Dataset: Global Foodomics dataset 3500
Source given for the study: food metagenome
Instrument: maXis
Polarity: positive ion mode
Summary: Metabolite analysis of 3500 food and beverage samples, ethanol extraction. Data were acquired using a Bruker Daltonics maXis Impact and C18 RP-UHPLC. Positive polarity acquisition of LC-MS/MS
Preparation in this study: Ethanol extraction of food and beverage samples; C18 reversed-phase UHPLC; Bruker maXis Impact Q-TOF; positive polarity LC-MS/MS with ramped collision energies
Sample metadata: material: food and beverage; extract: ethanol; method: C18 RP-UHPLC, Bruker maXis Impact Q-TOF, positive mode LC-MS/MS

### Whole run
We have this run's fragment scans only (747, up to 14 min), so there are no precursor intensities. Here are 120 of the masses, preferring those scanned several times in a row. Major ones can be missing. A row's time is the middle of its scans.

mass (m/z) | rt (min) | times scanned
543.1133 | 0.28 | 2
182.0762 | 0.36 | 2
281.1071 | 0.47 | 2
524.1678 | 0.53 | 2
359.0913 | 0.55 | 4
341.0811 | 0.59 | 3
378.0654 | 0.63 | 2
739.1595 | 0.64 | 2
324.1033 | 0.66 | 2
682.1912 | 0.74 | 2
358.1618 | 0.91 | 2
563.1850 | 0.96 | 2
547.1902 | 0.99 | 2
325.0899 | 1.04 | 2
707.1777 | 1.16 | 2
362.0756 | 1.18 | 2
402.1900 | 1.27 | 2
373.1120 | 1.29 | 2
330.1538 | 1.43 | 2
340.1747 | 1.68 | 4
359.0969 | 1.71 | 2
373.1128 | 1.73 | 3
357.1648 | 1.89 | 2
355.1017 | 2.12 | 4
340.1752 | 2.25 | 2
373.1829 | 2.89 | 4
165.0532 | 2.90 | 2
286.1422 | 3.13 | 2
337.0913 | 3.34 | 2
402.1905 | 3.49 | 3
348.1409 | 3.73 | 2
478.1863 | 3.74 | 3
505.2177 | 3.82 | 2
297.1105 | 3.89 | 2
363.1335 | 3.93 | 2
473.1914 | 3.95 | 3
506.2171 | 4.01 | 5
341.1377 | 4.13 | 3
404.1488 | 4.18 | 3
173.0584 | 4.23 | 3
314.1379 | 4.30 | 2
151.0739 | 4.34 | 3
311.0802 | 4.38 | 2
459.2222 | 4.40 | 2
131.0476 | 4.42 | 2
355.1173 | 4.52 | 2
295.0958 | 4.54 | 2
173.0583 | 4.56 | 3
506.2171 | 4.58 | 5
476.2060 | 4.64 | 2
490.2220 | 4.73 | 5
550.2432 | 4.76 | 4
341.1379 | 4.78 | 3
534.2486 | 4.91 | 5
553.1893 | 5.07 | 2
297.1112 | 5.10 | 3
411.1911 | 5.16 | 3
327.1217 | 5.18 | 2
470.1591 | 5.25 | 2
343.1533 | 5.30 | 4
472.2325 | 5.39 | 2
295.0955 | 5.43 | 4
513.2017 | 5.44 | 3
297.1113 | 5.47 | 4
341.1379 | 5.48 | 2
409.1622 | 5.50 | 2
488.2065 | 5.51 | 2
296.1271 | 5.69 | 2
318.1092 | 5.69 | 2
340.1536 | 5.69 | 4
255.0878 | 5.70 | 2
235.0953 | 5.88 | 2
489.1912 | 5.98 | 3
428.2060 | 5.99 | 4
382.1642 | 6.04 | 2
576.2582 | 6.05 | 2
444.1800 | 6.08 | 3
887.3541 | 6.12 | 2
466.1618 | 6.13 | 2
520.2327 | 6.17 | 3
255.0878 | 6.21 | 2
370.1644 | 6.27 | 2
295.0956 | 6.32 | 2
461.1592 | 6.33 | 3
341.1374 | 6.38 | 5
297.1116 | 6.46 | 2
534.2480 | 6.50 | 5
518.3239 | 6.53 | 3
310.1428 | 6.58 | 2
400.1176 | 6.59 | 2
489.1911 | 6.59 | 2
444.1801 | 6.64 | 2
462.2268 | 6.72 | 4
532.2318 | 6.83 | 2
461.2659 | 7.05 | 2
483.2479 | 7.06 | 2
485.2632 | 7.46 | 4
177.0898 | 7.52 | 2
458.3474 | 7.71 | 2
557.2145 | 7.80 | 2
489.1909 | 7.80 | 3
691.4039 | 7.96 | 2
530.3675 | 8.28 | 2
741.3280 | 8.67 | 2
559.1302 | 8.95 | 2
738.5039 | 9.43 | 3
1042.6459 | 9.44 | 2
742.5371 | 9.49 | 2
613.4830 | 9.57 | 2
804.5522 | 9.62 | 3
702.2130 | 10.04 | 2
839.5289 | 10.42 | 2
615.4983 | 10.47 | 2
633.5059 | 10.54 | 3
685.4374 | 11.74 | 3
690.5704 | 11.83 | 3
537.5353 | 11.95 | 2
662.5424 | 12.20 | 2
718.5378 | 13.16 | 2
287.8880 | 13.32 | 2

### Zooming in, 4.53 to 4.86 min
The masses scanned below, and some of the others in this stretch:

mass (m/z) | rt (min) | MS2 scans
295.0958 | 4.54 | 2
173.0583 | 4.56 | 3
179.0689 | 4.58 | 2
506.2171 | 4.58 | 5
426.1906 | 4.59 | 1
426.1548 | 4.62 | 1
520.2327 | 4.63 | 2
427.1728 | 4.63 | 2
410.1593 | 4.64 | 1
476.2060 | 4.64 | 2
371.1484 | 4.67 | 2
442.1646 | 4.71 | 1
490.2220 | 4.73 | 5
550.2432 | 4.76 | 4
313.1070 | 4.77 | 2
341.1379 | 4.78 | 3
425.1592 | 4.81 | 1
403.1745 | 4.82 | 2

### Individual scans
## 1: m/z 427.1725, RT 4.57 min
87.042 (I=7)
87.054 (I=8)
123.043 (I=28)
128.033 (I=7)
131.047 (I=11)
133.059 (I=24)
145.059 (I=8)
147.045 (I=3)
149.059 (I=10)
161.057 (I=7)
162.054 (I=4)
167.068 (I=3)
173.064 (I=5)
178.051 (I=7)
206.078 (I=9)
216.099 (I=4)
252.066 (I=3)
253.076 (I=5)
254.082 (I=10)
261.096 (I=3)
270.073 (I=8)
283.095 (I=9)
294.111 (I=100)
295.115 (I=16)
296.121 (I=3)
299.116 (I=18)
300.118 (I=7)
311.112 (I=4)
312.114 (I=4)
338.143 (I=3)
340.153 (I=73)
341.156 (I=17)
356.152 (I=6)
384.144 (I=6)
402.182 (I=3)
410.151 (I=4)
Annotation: Fragments with one fitting formula: 87.054 C3H7N2O+, 87.042 C4H7O2+.

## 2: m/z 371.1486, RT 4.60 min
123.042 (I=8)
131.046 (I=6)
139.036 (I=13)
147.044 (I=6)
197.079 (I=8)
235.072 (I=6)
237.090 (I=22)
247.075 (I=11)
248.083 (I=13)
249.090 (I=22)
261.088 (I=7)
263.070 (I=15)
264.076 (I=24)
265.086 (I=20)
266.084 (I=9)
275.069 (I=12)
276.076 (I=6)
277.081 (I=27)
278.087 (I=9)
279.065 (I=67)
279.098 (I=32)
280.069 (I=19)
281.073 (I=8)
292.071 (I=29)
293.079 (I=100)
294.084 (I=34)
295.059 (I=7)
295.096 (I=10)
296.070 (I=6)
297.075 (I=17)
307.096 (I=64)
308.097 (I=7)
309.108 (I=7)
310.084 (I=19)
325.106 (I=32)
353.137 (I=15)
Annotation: Likely formula C21H22O6 ([M+H]+, ion C21H23O6+). (p = 0.93).
Peak assignments:
353.137 = C21H21O5+ (loss of H2O)
325.106 = C19H17O5+ (loss of C2H6O)
309.108 = C19H17O4+ (loss of C2H6O2)
307.096 = C19H15O4+
297.075 = C17H13O5+ (loss of C4H10O)
295.096 = C18H15O4+ (loss of C3H8O2)
293.079 = C18H13O4+
279.098 = C18H15O3+ (loss of C3H8O3)
277.081 = C18H13O3+
275.069 = C18H11O3+
265.086 = C17H13O3+ (loss of C4H10O3)
261.088 = C18H13O2+
249.090 = C17H13O2+ (loss of C4H10O4)
237.090 = C16H13O2+ (loss of C5H10O4)
235.072 = C16H11O2+ (loss of C5H12O4)
197.079 = C10H13O4+ (loss of C11H10O2)
147.044 = C9H7O2+
139.036 = C7H7O3+

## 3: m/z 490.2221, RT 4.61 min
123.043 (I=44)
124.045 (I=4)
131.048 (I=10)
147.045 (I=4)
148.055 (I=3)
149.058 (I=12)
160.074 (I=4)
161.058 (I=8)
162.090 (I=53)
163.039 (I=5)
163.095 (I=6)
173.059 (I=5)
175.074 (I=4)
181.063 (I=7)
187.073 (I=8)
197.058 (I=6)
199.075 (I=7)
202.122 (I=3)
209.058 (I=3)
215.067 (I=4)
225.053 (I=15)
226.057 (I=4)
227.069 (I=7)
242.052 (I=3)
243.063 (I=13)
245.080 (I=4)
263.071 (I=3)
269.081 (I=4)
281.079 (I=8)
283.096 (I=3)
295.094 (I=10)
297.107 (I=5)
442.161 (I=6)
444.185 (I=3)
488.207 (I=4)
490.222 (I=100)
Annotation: Candidate ion formulas, none certain: C29H32NO6+, score 0.17; C26H36NO6S+, score 0.14.

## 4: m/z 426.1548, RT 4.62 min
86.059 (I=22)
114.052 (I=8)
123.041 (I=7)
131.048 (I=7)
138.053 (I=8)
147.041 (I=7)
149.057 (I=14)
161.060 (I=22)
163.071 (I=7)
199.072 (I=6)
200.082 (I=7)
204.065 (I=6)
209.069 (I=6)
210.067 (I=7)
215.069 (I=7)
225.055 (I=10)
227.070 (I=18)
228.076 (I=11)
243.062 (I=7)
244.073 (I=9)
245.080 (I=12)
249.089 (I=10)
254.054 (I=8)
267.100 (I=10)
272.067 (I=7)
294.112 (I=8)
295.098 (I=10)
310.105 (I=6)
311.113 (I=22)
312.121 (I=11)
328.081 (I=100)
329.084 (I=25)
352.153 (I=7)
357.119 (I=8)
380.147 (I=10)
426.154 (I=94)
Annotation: Candidate ion formulas, none certain: C23H24NO7+, score 0.53; C15H28N3O9S+, score 0.10. The first would be C23H23NO7 as [M+H]+. Under C23H24NO7+: fragment formulas: 380.147 C22H22NO5+, 352.153 C21H22NO4+, 328.081 C17H14NO6+, 312.121 C18H18NO4+, 310.105 C18H16NO4+, 294.112 C18H16NO3+, 267.100 C17H15O3+, 249.089 C17H13O2+, 245.080 C14H13O4+, 244.073 C17H10NO+, 243.062 C14H11O4+, 215.069 C13H11O3+, 204.065 C11H10NO3+, 199.072 C13H11O2+, 149.057 C9H9O2+, 147.041 C9H7O2+, 138.053 C7H8NO2+, 114.052 C5H8NO2+, 86.059 C4H8NO+. Neutral losses: CH2O2 to 380.147.

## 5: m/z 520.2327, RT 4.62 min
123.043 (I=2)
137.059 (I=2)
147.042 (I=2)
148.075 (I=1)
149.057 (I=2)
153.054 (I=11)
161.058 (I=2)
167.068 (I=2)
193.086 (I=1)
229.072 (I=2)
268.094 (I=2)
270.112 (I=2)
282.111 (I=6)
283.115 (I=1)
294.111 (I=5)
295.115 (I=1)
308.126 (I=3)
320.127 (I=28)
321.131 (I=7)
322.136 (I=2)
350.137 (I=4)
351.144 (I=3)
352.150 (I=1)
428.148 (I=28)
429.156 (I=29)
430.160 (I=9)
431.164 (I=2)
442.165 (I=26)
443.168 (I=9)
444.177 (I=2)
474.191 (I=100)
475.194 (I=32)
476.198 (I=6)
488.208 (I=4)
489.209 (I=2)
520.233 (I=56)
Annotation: Likely formula C30H33NO7 ([M+H]+, ion C30H34NO7+). (p = 0.93).
Ranked candidates for C30H33NO7 [M+H]+:
CCOC1c2c(cc3c4c2CCc2c(OC)cc(O)c(c2-4)CN3C)OCC1c1cc(OC)c(O)c(OC)c1 (in silico) 11%
CCOCC1c2c(cc3c4c2CCc2c(OC)cc(O)c(c2-4)CN3)OCC1c1cc(OC)c(O)c(OC)c1 (in silico) 4%
something else 85%
Peak assignments:
520.233 = C30H34NO7+ (precursor)
474.191 = C28H28NO6+ (loss of C2H6O)
442.165 = C27H24NO5+
320.127 = C20H18NO3+
294.111 = C18H16NO3+
282.111 = C17H16NO3+
153.054 = C8H9O3+

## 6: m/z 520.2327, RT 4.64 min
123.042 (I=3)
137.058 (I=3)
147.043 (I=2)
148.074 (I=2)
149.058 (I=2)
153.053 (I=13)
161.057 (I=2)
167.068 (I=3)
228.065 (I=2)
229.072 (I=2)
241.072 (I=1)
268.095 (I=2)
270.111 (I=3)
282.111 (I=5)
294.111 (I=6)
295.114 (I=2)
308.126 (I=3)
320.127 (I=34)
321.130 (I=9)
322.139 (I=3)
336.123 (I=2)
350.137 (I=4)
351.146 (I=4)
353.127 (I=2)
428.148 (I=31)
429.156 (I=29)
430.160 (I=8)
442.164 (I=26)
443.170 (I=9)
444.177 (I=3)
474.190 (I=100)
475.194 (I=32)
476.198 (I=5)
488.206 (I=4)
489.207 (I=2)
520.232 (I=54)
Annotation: Likely formula C30H33NO7 ([M+H]+, ion C30H34NO7+). (p = 0.93).
Ranked candidates for C30H33NO7 [M+H]+:
CCOC1c2c(cc3c4c2CCc2c(OC)cc(O)c(c2-4)CN3C)OCC1c1cc(OC)c(O)c(OC)c1 (in silico) 11%
CCOCC1c2c(cc3c4c2CCc2c(OC)cc(O)c(c2-4)CN3)OCC1c1cc(OC)c(O)c(OC)c1 (in silico) 4%
something else 85%
Peak assignments:
520.232 = C30H34NO7+ (precursor)
474.190 = C28H28NO6+ (loss of C2H6O)
442.164 = C27H24NO5+
320.127 = C20H18NO3+
294.111 = C18H16NO3+
282.111 = C17H16NO3+
153.053 = C8H9O3+

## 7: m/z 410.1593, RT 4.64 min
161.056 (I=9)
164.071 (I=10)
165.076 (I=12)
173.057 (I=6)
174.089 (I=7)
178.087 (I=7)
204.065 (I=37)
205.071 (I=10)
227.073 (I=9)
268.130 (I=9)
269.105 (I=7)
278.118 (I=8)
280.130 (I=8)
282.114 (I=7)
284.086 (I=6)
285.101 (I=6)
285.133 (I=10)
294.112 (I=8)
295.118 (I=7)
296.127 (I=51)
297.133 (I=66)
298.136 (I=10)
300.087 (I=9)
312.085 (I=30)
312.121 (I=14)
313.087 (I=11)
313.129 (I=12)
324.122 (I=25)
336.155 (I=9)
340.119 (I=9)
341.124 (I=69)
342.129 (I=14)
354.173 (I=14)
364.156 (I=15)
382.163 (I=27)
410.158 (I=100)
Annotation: Candidate ion formulas, none certain: C23H25ClN3O2+, score 0.31; C20H28NO6S+, score 0.16. Neutral losses: CO to 382.163, C2H2O3 to 336.155, C5H8O4 to 278.118.

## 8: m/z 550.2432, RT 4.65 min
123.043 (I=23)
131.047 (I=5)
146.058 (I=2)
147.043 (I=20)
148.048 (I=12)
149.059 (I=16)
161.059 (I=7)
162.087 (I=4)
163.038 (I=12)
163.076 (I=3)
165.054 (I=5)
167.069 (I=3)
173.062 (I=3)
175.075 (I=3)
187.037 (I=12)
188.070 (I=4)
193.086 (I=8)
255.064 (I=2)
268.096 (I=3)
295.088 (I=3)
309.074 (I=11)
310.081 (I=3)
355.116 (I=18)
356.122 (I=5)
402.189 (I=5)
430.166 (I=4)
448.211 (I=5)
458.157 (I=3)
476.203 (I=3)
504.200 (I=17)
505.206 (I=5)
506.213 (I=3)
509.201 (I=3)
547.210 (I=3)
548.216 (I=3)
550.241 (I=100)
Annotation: Candidate ion formulas, none certain: C31H36NO8+, score 0.16. Neutral losses: C2H6O to 504.200.

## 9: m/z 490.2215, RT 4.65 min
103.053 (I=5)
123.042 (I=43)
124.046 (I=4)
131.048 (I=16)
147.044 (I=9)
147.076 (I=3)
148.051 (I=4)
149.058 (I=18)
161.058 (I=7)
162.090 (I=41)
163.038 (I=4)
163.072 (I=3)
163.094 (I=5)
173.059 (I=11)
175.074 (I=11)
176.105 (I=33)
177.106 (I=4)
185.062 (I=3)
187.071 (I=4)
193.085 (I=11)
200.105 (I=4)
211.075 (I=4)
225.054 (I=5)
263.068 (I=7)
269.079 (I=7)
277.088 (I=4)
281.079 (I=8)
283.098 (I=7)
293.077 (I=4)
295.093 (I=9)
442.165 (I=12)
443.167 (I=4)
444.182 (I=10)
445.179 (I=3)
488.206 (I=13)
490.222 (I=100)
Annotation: Candidate ion formulas, none certain: C29H32NO6+, score 0.23; C26H36NO6S+, score 0.13.

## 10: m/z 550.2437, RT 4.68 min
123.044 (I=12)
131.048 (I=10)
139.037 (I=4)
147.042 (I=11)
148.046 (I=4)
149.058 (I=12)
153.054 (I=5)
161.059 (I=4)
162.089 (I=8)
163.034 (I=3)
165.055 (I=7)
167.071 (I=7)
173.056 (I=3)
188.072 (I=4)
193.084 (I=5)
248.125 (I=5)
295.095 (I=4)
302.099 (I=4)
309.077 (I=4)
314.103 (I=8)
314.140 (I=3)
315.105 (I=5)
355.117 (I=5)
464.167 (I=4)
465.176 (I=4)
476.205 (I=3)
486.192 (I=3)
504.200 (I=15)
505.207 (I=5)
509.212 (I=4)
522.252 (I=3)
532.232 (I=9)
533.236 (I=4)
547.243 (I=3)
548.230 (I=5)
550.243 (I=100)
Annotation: Candidate ion formulas, none certain: C24H40NO13+, score 0.63; C28H40NO8S+, score 0.17. Under C24H40NO13+: fragments: 532.232 C24H38NO12+, 522.252 C23H40NO12+, 509.212 C22H37O13+, 504.200 C22H34NO12+, 486.192 C22H32NO11+, 476.205 C21H34NO11+, 465.176 C23H29O10+, 464.167 C19H30NO12+, 355.117 C13H23O11+, 315.105 C14H19O8+, 314.140 C11H24NO9+, 314.103 C10H20NO10+, 309.077 C11H17O10+, 302.099 C16H16NO5+, 295.095 C18H15O4+, 248.125 C14H18NO3+, 193.084 C11H13O3+, 173.056 C11H9O2+, 162.089 C10H12NO+, 161.059 C10H9O2+, 153.054 C8H9O3+, 149.058 C9H9O2+, 147.042 C9H7O2+, 139.037 C7H7O3+. Neutral losses: H2O to 532.232, C2H6O to 504.200.

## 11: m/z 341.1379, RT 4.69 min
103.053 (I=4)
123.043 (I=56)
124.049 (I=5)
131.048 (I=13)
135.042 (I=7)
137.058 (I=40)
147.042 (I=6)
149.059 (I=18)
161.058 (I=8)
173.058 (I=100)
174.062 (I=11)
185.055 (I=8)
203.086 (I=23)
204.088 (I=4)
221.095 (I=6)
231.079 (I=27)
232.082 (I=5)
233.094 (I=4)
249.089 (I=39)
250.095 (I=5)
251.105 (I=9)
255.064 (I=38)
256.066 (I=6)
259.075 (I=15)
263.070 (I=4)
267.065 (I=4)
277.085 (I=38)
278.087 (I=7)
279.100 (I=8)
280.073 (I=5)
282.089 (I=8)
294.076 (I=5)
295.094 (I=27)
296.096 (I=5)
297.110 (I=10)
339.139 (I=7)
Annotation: Tentative composition C20H21O5+. (p = 0.78).
Peak assignments:
297.110 = C18H17O4+ (loss of C2H4O)
295.094 = C18H15O4+ (loss of C2H6O)
279.100 = C18H15O3+ (loss of C2H6O2)
277.085 = C18H13O3+
267.065 = C16H11O4+ (loss of C4H10O)
263.070 = C17H11O3+
259.075 = C18H11O2+
255.064 = C15H11O4+ (loss of C5H10O)
251.105 = C17H15O2+ (loss of C3H6O3)
249.089 = C17H13O2+ (loss of C3H8O3)
233.094 = C17H13O+ (loss of C3H8O4)
231.079 = C17H11O+
221.095 = C16H13O+ (loss of C4H8O4)
203.086 = C16H11+ (loss of C4H10O5)
173.058 = C11H9O2+ (loss of C9H12O3)
161.058 = C10H9O2+ (loss of C10H12O3)
149.059 = C9H9O2+ (loss of C11H12O3)
147.042 = C9H7O2+ (loss of C11H14O3)
137.058 = C8H9O2+
135.042 = C8H7O2+
103.053 = C8H7+

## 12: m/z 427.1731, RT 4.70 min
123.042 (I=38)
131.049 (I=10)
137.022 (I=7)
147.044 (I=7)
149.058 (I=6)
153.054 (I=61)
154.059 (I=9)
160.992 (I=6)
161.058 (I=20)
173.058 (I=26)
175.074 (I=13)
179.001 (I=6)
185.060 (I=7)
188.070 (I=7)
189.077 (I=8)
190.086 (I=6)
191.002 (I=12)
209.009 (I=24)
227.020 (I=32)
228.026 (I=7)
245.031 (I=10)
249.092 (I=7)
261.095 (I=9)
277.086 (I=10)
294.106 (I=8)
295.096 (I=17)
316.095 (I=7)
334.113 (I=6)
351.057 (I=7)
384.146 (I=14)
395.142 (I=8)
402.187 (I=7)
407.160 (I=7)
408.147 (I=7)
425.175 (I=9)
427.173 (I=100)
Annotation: Tentative composition C24H27O7+. (p = 0.57).
Peak assignments:
427.173 = C24H27O7+ (precursor)
395.142 = C23H23O6+ (loss of CH4O)
295.096 = C18H15O4+ (loss of C6H12O3)
277.086 = C18H13O3+ (loss of C6H14O4)
261.095 = C11H17O7+ (loss of C13H10)
249.092 = C10H17O7+ (loss of C14H10)
185.060 = C12H9O2+
175.074 = C11H11O2+
173.058 = C11H9O2+
161.058 = C10H9O2+
153.054 = C8H9O3+
149.058 = C9H9O2+
147.044 = C9H7O2+
137.022 = C7H5O3+

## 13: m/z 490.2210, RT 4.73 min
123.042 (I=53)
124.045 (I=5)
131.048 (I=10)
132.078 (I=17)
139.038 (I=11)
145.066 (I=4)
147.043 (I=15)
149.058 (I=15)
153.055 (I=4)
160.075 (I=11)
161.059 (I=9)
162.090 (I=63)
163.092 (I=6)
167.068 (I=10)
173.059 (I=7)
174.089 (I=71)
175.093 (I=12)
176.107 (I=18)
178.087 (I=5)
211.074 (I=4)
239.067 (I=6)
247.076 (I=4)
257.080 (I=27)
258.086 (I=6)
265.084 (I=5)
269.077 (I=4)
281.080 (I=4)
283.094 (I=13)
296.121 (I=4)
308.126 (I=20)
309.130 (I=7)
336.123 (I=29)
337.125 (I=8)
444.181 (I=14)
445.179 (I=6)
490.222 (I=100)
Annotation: Candidate ion formulas, none certain: C29H32NO6+, score 0.21.

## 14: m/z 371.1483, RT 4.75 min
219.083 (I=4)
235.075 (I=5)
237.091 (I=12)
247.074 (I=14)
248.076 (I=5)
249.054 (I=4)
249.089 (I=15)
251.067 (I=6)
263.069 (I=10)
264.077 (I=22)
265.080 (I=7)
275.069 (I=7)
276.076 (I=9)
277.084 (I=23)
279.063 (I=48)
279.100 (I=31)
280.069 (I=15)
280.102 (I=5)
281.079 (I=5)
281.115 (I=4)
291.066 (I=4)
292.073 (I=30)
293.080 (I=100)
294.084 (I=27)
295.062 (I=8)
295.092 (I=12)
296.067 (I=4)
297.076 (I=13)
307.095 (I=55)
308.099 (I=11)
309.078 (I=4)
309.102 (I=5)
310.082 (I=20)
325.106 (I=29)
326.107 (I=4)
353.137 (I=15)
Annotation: Likely formula C21H22O6 ([M+H]+, ion C21H23O6+). (p = 0.94).
Peak assignments:
353.137 = C21H21O5+ (loss of H2O)
325.106 = C19H17O5+ (loss of C2H6O)
307.095 = C19H15O4+
297.076 = C17H13O5+ (loss of C4H10O)
295.092 = C18H15O4+ (loss of C3H8O2)
293.080 = C18H13O4+
281.079 = C17H13O4+ (loss of C4H10O2)
279.100 = C18H15O3+ (loss of C3H8O3)
277.084 = C18H13O3+
275.069 = C18H11O3+
251.067 = C16H11O3+ (loss of C5H12O3)
249.089 = C17H13O2+ (loss of C4H10O4)
237.091 = C16H13O2+ (loss of C5H10O4)
235.075 = C16H11O2+ (loss of C5H12O4)

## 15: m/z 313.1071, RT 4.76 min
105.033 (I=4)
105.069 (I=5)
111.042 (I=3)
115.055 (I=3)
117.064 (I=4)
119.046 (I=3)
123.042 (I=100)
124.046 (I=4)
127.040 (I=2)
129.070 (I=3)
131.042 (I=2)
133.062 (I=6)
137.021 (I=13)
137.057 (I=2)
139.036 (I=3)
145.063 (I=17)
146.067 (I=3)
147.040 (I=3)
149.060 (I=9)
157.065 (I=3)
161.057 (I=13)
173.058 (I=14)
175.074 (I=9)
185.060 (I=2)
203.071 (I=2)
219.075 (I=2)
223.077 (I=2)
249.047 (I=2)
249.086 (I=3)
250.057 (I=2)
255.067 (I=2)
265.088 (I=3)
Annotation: Composition C18H17O5+; not identified further. (p = 0.99).
Peak assignments:
175.074 = C11H11O2+ (loss of C7H6O3)
173.058 = C11H9O2+ (loss of C7H8O3)
161.057 = C10H9O2+ (loss of C8H8O3)
149.060 = C9H9O2+ (loss of C9H8O3)
145.063 = C10H9O+ (loss of C8H8O4)
137.021 = C7H5O3+ (loss of C11H12O2)
133.062 = C9H9O+ (loss of C9H8O4)
105.069 = C8H9+

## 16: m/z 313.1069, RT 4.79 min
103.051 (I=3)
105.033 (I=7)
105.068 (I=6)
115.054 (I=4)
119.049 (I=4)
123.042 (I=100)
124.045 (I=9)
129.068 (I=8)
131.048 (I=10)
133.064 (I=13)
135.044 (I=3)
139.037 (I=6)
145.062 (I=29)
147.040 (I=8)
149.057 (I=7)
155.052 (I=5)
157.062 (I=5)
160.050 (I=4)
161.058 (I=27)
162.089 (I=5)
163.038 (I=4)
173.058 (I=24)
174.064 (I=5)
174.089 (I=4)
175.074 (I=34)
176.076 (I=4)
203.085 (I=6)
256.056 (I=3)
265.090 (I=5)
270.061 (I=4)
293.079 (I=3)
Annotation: Composition C18H17O5+; not identified further. (p = 0.99).
Peak assignments:
203.085 = C16H11+ (loss of C2H6O5)
175.074 = C11H11O2+ (loss of C7H6O3)
173.058 = C11H9O2+ (loss of C7H8O3)
161.058 = C10H9O2+ (loss of C8H8O3)
157.062 = C11H9O+ (loss of C7H8O4)
149.057 = C9H9O2+ (loss of C9H8O3)
145.062 = C10H9O+ (loss of C8H8O4)
139.037 = C7H7O3+ (loss of C11H10O2)
133.064 = C9H9O+ (loss of C9H8O4)
129.068 = C10H9+ (loss of C8H8O5)
105.068 = C8H9+
105.033 = C7H5O+

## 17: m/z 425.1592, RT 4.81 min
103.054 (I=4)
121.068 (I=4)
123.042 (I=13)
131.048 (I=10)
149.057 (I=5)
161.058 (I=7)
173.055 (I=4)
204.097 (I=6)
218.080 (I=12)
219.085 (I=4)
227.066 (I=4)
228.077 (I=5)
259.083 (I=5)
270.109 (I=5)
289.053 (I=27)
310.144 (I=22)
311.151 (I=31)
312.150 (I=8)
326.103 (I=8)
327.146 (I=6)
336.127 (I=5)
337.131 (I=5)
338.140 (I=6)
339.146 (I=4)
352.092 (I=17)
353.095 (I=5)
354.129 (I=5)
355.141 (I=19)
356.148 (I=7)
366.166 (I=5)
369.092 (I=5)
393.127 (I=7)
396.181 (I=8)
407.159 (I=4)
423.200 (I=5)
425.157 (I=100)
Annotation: Neutral losses: C4H8 to 369.092. Fragments with one fitting formula: 103.054 C8H7+.

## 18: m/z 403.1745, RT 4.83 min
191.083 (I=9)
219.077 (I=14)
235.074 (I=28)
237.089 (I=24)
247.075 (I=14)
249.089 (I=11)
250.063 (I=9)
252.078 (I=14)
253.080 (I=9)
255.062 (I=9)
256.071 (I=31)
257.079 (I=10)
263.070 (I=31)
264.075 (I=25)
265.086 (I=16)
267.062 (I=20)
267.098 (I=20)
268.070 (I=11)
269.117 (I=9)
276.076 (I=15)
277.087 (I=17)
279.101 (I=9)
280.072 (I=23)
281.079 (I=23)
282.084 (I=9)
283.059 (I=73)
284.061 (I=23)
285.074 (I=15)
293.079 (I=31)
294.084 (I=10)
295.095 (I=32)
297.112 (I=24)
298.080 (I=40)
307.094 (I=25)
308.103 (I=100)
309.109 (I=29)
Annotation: Candidate ion formulas, none certain: C23H23N4O3+, score 0.17.

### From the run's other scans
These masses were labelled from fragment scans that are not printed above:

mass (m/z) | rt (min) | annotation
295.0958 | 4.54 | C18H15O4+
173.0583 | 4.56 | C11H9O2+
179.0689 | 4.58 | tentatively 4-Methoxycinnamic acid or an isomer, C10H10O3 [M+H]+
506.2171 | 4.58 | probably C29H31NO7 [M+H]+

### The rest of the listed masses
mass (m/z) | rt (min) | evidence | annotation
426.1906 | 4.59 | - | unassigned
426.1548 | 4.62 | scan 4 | unassigned
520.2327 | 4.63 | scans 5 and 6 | probably C30H33NO7 [M+H]+
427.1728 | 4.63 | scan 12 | tentatively C24H27O7+
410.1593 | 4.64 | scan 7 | unassigned
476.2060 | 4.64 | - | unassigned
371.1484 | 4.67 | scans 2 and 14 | probably C21H22O6 [M+H]+
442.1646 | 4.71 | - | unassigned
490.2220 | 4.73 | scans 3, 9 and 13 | unassigned
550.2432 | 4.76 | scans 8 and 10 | unassigned
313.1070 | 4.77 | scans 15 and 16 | C18H17O5+
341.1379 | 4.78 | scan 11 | tentatively C20H21O5+
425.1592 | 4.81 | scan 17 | unassigned
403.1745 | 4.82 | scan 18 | unassigned